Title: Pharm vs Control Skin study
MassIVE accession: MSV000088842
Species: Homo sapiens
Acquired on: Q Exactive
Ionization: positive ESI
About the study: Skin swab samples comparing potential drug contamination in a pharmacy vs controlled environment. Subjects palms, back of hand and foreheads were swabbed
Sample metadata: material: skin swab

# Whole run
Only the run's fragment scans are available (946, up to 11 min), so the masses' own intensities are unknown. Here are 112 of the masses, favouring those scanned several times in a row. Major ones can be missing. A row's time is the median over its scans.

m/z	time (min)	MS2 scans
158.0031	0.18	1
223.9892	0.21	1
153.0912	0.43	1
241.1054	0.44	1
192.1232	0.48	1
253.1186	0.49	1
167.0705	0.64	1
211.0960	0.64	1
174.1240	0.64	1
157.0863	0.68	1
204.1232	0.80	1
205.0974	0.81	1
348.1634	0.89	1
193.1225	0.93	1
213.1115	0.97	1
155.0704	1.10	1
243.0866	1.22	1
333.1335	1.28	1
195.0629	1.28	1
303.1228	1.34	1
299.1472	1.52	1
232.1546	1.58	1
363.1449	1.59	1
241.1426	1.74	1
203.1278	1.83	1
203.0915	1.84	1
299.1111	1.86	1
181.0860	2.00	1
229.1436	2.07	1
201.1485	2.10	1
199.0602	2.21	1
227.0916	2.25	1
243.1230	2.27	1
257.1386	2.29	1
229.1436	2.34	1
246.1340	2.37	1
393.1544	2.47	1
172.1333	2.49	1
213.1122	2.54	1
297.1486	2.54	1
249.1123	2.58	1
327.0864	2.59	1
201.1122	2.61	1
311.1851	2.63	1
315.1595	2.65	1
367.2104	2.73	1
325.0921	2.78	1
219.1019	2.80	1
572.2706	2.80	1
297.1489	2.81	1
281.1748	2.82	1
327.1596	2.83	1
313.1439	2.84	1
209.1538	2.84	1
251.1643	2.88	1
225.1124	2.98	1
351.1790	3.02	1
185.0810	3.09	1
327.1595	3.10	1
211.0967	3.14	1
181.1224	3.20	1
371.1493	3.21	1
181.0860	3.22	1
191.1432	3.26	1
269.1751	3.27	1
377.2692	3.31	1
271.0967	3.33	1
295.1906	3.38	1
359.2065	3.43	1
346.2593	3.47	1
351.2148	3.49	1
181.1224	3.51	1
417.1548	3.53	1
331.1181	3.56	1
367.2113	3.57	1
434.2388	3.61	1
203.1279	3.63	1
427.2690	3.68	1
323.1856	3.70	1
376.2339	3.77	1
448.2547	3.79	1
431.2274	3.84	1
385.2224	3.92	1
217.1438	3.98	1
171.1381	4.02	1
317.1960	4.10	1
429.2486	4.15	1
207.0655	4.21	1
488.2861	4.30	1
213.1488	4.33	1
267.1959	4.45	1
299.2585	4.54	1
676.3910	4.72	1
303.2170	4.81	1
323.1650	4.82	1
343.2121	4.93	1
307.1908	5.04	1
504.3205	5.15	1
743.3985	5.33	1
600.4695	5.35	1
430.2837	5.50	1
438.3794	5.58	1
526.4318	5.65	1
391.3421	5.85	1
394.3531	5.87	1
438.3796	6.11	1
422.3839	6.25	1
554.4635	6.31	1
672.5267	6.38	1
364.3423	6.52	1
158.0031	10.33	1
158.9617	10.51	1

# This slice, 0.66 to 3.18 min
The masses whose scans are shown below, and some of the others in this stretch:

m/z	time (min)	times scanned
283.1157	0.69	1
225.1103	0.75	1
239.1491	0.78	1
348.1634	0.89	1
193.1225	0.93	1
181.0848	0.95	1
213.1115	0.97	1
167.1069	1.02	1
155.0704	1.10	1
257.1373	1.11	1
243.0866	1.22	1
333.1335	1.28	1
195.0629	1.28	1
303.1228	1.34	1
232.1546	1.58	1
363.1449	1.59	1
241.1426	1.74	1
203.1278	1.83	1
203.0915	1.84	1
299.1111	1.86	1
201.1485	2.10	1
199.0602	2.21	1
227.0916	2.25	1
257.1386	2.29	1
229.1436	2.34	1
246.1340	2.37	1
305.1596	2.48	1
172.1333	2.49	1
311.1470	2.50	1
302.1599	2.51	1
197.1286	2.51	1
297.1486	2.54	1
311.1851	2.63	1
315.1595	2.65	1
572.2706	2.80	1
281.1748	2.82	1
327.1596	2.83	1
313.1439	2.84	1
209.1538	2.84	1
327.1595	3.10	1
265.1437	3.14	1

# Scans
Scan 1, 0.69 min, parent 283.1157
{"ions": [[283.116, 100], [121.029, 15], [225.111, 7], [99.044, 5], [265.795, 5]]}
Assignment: Tentative composition C12H20NaO6+. Estimated probability 0.76.
Candidates for C12H20O6 [M+Na]+, with the chance of each: 2-[3-(ethenoxymethoxy)propoxymethoxy]ethyl prop-2-enoate, C=COCOCCCOCOCCOC(=O)C=C 0.14 | none of these 0.86
Peak formulas, by exact mass: m/z 283.116 C12H20NaO6+ precursor | m/z 121.029 C7H5O2+ | m/z 99.044 C5H7O2+

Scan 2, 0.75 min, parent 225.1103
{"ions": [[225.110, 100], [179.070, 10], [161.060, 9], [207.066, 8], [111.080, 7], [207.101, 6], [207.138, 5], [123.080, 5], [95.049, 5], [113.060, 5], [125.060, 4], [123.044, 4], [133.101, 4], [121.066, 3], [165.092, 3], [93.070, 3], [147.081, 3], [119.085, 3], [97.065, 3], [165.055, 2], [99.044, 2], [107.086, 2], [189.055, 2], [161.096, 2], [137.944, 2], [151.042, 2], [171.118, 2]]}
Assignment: Tentative composition C10H18NaO4+. The call may need more than this one scan. Estimated probability 0.59.
Peak formulas, by exact mass: m/z 225.110 C10H18NaO4+ precursor | m/z 165.092 C10H13O2+ | m/z 147.081 C10H11O+ | m/z 133.101 C10H13+ | m/z 125.060 C7H9O2+ | m/z 123.044 C7H7O2+ | m/z 121.066 C8H9O+ | m/z 119.085 C9H11+ | m/z 113.060 C6H9O2+ | m/z 111.080 C7H11O+ | m/z 107.086 C8H11+ | m/z 99.044 C5H7O2+ | m/z 97.065 C6H9O+ | m/z 95.049 C6H7O+ | m/z 93.070 C7H9+

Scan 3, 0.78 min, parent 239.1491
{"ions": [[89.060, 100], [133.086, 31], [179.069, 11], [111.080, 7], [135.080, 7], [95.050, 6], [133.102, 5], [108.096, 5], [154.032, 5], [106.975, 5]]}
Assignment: Tentatively pentaethylene glycol, OCCOCCOCCOCCOCCO (C10H22O6, [M+H]+). Estimated probability 0.57.
Candidates for C10H22O6 [M+H]+, with the chance of each: pentaethylene glycol, OCCOCCOCCOCCOCCO 0.57 | none of these 0.43
Peak formulas, by exact mass: m/z 133.086 C6H13O3+ | m/z 111.080 C7H11O+ | m/z 95.050 C6H7O+ | m/z 89.060 C4H9O2+

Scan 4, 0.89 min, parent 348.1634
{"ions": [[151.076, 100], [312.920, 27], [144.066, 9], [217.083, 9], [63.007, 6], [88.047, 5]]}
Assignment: By mass alone: 151.076 C9H11O2+, 144.066 C6H10NO3+. Candidate ion formulas, none certain: C19H26NO3S+, score 0.40. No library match.

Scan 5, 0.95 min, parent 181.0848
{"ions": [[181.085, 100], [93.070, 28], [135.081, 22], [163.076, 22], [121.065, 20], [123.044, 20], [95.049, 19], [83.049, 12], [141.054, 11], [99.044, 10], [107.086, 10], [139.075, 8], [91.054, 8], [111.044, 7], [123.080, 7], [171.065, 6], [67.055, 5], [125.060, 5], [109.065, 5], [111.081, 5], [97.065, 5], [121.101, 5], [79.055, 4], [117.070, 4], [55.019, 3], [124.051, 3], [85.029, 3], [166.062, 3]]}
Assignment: Neutral losses: C2H2O to 139.075, CH2O2 + H2O to 117.070. By mass alone: 139.075 C8H11O2+, 135.081 C9H11O+, 125.060 C7H9O2+, 124.051 C5H6N3O+, 123.044 C7H7O2+, 121.101 C9H13+, 121.065 C8H9O+, 117.070 C9H9+, 111.081 C7H11O+, 111.044 C6H7O2+, 109.065 C7H9O+, 107.086 C8H11+, 99.044 C5H7O2+, 97.065 C6H9O+, 95.049 C6H7O+, 93.070 C7H9+, 91.054 C7H7+, 85.029 C4H5O2+, 83.049 C5H7O+, 79.055 C6H7+, 67.055 C5H7+. Possible markers: 91.054 (benzyl or tropylium). No confident formula. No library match.

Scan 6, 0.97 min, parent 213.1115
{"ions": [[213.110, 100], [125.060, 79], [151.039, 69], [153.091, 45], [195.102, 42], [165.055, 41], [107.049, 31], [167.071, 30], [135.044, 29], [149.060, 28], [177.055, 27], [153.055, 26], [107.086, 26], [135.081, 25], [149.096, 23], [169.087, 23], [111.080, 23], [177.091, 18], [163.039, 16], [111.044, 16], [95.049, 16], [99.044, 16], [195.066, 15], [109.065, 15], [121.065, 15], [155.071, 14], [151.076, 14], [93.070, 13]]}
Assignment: Neutral losses: H2O to 195.102, C2H6O to 167.071, C2H4O2 to 153.091, CH2O2 + H2O to 149.096. By mass alone: 169.087 C9H13O3+, 167.071 C9H11O3+, 155.071 C8H11O3+, 153.055 C8H9O3+, 151.076 C9H11O2+, 149.096 C10H13O+, 135.081 C9H11O+, 125.060 C7H9O2+, 121.065 C8H9O+, 111.080 C7H11O+, 111.044 C6H7O2+, 109.065 C7H9O+, 107.086 C8H11+, 107.049 C7H7O+, 99.044 C5H7O2+, 95.049 C6H7O+, 93.070 C7H9+. No confident formula. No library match.

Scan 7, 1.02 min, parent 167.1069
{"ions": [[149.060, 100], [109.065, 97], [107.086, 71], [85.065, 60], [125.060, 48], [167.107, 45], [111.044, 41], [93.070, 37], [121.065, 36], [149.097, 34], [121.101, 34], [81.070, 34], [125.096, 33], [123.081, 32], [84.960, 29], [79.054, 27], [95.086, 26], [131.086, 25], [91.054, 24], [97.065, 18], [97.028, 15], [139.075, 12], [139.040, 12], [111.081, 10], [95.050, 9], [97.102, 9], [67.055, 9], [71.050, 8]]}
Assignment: Likely formula C10H14O2 ([M+H]+, ion C10H15O2+). Estimated probability 0.85.
Peak formulas, by exact mass: m/z 167.107 C10H15O2+ precursor | m/z 149.097 C10H13O+ (loss of H2O) | m/z 139.075 C8H11O2+ (loss of C2H4) | m/z 131.086 C10H11+ (loss of 2 H2O) | m/z 125.096 C8H13O+ (loss of C2H2O) | m/z 125.060 C7H9O2+ (loss of C3H6) | m/z 121.101 C9H13+ (loss of CH2O2) | m/z 121.065 C8H9O+ (loss of C2H6O) | m/z 111.081 C7H11O+ (loss of C3H4O) | m/z 111.044 C6H7O2+ (loss of C4H8) | m/z 109.065 C7H9O+ (loss of C3H6O) | m/z 107.086 C8H11+ (loss of C2H4O2) | m/z 97.102 C7H13+ (loss of C3H2O2) | m/z 97.065 C6H9O+ (loss of C4H6O) | m/z 97.028 C5H5O2+ (loss of C5H10) | m/z 95.086 C7H11+ (loss of C3H4O2) | m/z 95.050 C6H7O+ (loss of C4H8O) | m/z 93.070 C7H9+ (loss of C3H6O2) | m/z 91.054 C7H7+ (loss of C3H8O2) | m/z 85.065 C5H9O+ (loss of C5H6O) | m/z 81.070 C6H9+ (loss of C4H6O2) | m/z 79.054 C6H7+ (loss of C4H8O2) | m/z 71.050 C4H7O+ (loss of C6H8O) | m/z 67.055 C5H7+

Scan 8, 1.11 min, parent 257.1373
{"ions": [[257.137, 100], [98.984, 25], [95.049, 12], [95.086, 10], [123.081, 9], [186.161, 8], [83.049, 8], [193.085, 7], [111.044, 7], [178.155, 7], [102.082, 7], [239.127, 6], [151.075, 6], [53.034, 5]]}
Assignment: Neutral losses: H2O to 239.127. By mass alone: 111.044 C6H7O2+, 95.086 C7H11+, 95.049 C6H7O+, 83.049 C5H7O+. No confident formula. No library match.

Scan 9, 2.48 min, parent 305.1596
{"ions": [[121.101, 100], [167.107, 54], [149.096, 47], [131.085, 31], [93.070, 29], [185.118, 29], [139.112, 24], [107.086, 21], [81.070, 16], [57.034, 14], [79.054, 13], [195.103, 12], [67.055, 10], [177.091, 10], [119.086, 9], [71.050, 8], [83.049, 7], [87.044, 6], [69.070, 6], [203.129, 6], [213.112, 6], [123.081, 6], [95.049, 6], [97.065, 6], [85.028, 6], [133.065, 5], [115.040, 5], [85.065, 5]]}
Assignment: Likely formula C14H24O7 ([M+H]+, ion C14H25O7+). Estimated probability 0.80.
Peak formulas, by exact mass: m/z 213.112 C11H17O4+ (loss of C3H8O3) | m/z 203.129 C10H19O4+ | m/z 195.103 C11H15O3+ | m/z 185.118 C10H17O3+ | m/z 177.091 C11H13O2+ | m/z 167.107 C10H15O2+ | m/z 149.096 C10H13O+ | m/z 139.112 C9H15O+ | m/z 133.065 C9H9O+ | m/z 131.085 C10H11+ | m/z 121.101 C9H13+ | m/z 119.086 C9H11+ | m/z 115.040 C5H7O3+ | m/z 107.086 C8H11+ | m/z 97.065 C6H9O+ | m/z 95.049 C6H7O+ | m/z 93.070 C7H9+ | m/z 87.044 C4H7O2+ | m/z 85.065 C5H9O+ | m/z 85.028 C4H5O2+ | m/z 83.049 C5H7O+ | m/z 81.070 C6H9+ | m/z 79.054 C6H7+ | m/z 71.050 C4H7O+ | m/z 69.070 C5H9+ | m/z 67.055 C5H7+ | m/z 57.034 C3H5O+

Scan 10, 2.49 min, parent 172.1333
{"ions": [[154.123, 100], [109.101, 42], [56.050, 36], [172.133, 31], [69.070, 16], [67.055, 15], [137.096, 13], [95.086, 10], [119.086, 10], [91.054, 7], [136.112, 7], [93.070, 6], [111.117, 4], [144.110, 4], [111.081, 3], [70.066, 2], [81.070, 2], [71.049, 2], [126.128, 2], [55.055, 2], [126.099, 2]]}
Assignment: Likely formula C9H17NO2 ([M+H]+, ion C9H18NO2+). Estimated probability 0.76.
Peak formulas, by exact mass: m/z 172.133 C9H18NO2+ precursor | m/z 154.123 C9H16NO+ (loss of H2O) | m/z 137.096 C9H13O+ (loss of H2O + NH3) | m/z 136.112 C9H14N+ (loss of 2 H2O) | m/z 119.086 C9H11+ (loss of 2 H2O + NH3) | m/z 111.117 C8H15+ (loss of CH3NO2) | m/z 109.101 C8H13+ (loss of CH5NO2) | m/z 95.086 C7H11+ (loss of C2H7NO2) | m/z 93.070 C7H9+ | m/z 91.054 C7H7+ | m/z 69.070 C5H9+ | m/z 67.055 C5H7+ | m/z 56.050 C3H6N+

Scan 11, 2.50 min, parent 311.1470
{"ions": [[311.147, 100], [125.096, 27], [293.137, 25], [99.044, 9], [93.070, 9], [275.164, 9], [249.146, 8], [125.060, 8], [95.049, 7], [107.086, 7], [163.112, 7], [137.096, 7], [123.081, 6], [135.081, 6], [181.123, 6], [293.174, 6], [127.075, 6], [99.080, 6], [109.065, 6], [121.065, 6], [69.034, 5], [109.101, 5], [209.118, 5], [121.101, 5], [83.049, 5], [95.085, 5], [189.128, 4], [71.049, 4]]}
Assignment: Likely formula C14H24O6 ([M+Na]+, ion C14H24NaO6+). Estimated probability 0.90.
Peak formulas, by exact mass: m/z 311.147 C14H24NaO6+ precursor | m/z 293.137 C14H22NaO5+ (loss of H2O) | m/z 249.146 C13H22NaO3+ (loss of CH2O3) | m/z 209.118 C12H17O3+ | m/z 189.128 C13H17O+ | m/z 181.123 C11H17O2+ | m/z 163.112 C11H15O+ | m/z 137.096 C9H13O+ | m/z 135.081 C9H11O+ | m/z 127.075 C7H11O2+ | m/z 125.096 C8H13O+ | m/z 125.060 C7H9O2+ | m/z 121.101 C9H13+ | m/z 121.065 C8H9O+ | m/z 109.101 C8H13+ | m/z 109.065 C7H9O+ | m/z 107.086 C8H11+ | m/z 99.080 C6H11O+ | m/z 99.044 C5H7O2+ | m/z 95.085 C7H11+ | m/z 95.049 C6H7O+ | m/z 93.070 C7H9+ | m/z 83.049 C5H7O+ | m/z 71.049 C4H7O+ | m/z 69.034 C4H5O+

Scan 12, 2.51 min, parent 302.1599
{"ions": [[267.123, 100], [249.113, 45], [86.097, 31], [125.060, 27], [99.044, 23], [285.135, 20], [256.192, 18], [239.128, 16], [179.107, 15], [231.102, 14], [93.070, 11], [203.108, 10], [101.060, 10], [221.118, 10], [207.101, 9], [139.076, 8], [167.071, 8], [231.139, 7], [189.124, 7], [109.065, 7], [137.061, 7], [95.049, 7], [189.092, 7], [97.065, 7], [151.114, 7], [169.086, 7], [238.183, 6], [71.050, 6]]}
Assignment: Composition C14H24NO6+; not identified further. Estimated probability 1.00.
Peak formulas, by exact mass: m/z 285.135 C14H21O6+ (loss of NH3) | m/z 267.123 C14H19O5+ (loss of H2O + NH3) | m/z 249.113 C14H17O4+ (loss of 2 H2O + NH3) | m/z 239.128 C13H19O4+ (loss of CH5NO2) | m/z 231.102 C14H15O3+ | m/z 221.118 C13H17O3+ | m/z 203.108 C13H15O2+ | m/z 189.092 C12H13O2+ | m/z 179.107 C11H15O2+ | m/z 169.086 C9H13O3+ | m/z 167.071 C9H11O3+ | m/z 139.076 C8H11O2+ | m/z 137.061 C8H9O2+ | m/z 125.060 C7H9O2+ | m/z 109.065 C7H9O+ | m/z 101.060 C5H9O2+ | m/z 99.044 C5H7O2+ | m/z 97.065 C6H9O+ | m/z 95.049 C6H7O+ | m/z 93.070 C7H9+ | m/z 71.050 C4H7O+

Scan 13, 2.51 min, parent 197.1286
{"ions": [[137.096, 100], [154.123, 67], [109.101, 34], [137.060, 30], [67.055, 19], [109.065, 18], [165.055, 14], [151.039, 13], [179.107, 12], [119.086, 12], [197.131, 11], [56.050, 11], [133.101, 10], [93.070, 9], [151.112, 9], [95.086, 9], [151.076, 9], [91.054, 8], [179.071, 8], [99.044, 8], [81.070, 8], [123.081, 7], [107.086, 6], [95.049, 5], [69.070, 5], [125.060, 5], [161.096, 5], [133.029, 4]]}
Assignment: Tentative composition C10H17N2O2+. Estimated probability 0.81.
Peak formulas, by exact mass: m/z 154.123 C9H16NO+ (loss of HNCO) | m/z 151.076 C9H11O2+ (loss of CH6N2) | m/z 137.096 C9H13O+ (loss of CH4N2O) | m/z 137.060 C8H9O2+ (loss of C2H8N2) | m/z 125.060 C7H9O2+ (loss of C3H8N2) | m/z 119.086 C9H11+ (loss of CH6N2O2) | m/z 109.101 C8H13+ (loss of C2H4N2O2) | m/z 109.065 C7H9O+ (loss of C3H8N2O) | m/z 107.086 C8H11+ (loss of C2H6N2O2) | m/z 99.044 C5H7O2+ (loss of C5H10N2) | m/z 95.086 C7H11+ | m/z 95.049 C6H7O+ | m/z 93.070 C7H9+ | m/z 91.054 C7H7+ | m/z 81.070 C6H9+ | m/z 69.070 C5H9+ | m/z 67.055 C5H7+ | m/z 56.050 C3H6N+

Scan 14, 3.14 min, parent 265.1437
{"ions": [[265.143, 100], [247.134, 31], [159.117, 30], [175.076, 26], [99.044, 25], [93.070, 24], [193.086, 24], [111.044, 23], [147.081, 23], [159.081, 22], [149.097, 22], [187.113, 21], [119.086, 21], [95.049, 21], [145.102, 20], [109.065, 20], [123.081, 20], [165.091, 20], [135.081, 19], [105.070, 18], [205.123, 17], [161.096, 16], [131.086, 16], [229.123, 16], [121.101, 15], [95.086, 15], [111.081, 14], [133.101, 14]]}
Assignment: Composition C15H21O4+; not identified further. Estimated probability 1.00.
Peak formulas, by exact mass: m/z 265.143 C15H21O4+ precursor | m/z 247.134 C15H19O3+ (loss of H2O) | m/z 229.123 C15H17O2+ (loss of 2 H2O) | m/z 205.123 C13H17O2+ (loss of C2H4O2) | m/z 193.086 C11H13O3+ (loss of C4H8O) | m/z 187.113 C13H15O+ (loss of C2H6O3) | m/z 175.076 C11H11O2+ (loss of C4H10O2) | m/z 165.091 C10H13O2+ | m/z 161.096 C11H13O+ | m/z 159.117 C12H15+ | m/z 159.081 C11H11O+ | m/z 149.097 C10H13O+ | m/z 147.081 C10H11O+ | m/z 145.102 C11H13+ | m/z 135.081 C9H11O+ | m/z 133.101 C10H13+ | m/z 131.086 C10H11+ | m/z 121.101 C9H13+ | m/z 119.086 C9H11+ | m/z 111.081 C7H11O+ | m/z 111.044 C6H7O2+ | m/z 109.065 C7H9O+ | m/z 105.070 C8H9+ | m/z 99.044 C5H7O2+ | m/z 95.086 C7H11+ | m/z 95.049 C6H7O+ | m/z 93.070 C7H9+

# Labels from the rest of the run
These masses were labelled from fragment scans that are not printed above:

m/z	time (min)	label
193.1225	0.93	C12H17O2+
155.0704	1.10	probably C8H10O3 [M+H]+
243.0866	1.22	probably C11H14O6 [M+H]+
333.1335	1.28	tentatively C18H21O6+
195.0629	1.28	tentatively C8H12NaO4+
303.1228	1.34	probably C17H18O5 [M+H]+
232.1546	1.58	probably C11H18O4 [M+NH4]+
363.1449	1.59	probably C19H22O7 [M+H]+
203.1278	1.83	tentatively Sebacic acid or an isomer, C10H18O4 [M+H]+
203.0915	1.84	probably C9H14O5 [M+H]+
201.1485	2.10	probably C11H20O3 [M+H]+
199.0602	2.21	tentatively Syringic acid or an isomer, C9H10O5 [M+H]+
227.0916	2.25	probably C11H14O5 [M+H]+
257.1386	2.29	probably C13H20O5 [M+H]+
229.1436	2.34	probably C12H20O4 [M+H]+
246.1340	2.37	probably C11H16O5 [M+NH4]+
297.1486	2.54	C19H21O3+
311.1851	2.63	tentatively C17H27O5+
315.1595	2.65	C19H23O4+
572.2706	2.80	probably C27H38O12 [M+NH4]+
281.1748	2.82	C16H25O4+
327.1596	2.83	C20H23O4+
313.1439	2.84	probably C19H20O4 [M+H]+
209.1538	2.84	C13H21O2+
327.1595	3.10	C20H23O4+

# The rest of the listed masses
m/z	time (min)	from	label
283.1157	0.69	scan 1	tentatively C12H20NaO6+
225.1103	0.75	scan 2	tentatively C10H18NaO4+
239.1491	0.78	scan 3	tentatively pentaethylene glycol, C10H22O6 [M+H]+, usually a lab contaminant
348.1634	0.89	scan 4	no label
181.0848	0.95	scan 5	no label
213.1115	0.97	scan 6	no label
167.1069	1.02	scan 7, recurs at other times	probably C10H14O2 [M+H]+ (perhaps background, or a peak's tail)
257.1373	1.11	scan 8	no label
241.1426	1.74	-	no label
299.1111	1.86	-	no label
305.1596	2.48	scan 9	probably C14H24O7 [M+H]+
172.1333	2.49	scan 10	probably C9H17NO2 [M+H]+
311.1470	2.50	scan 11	probably C14H24O6 [M+Na]+
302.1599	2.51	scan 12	C14H24NO6+
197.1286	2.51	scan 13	tentatively C10H17N2O2+
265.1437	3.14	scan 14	C15H21O4+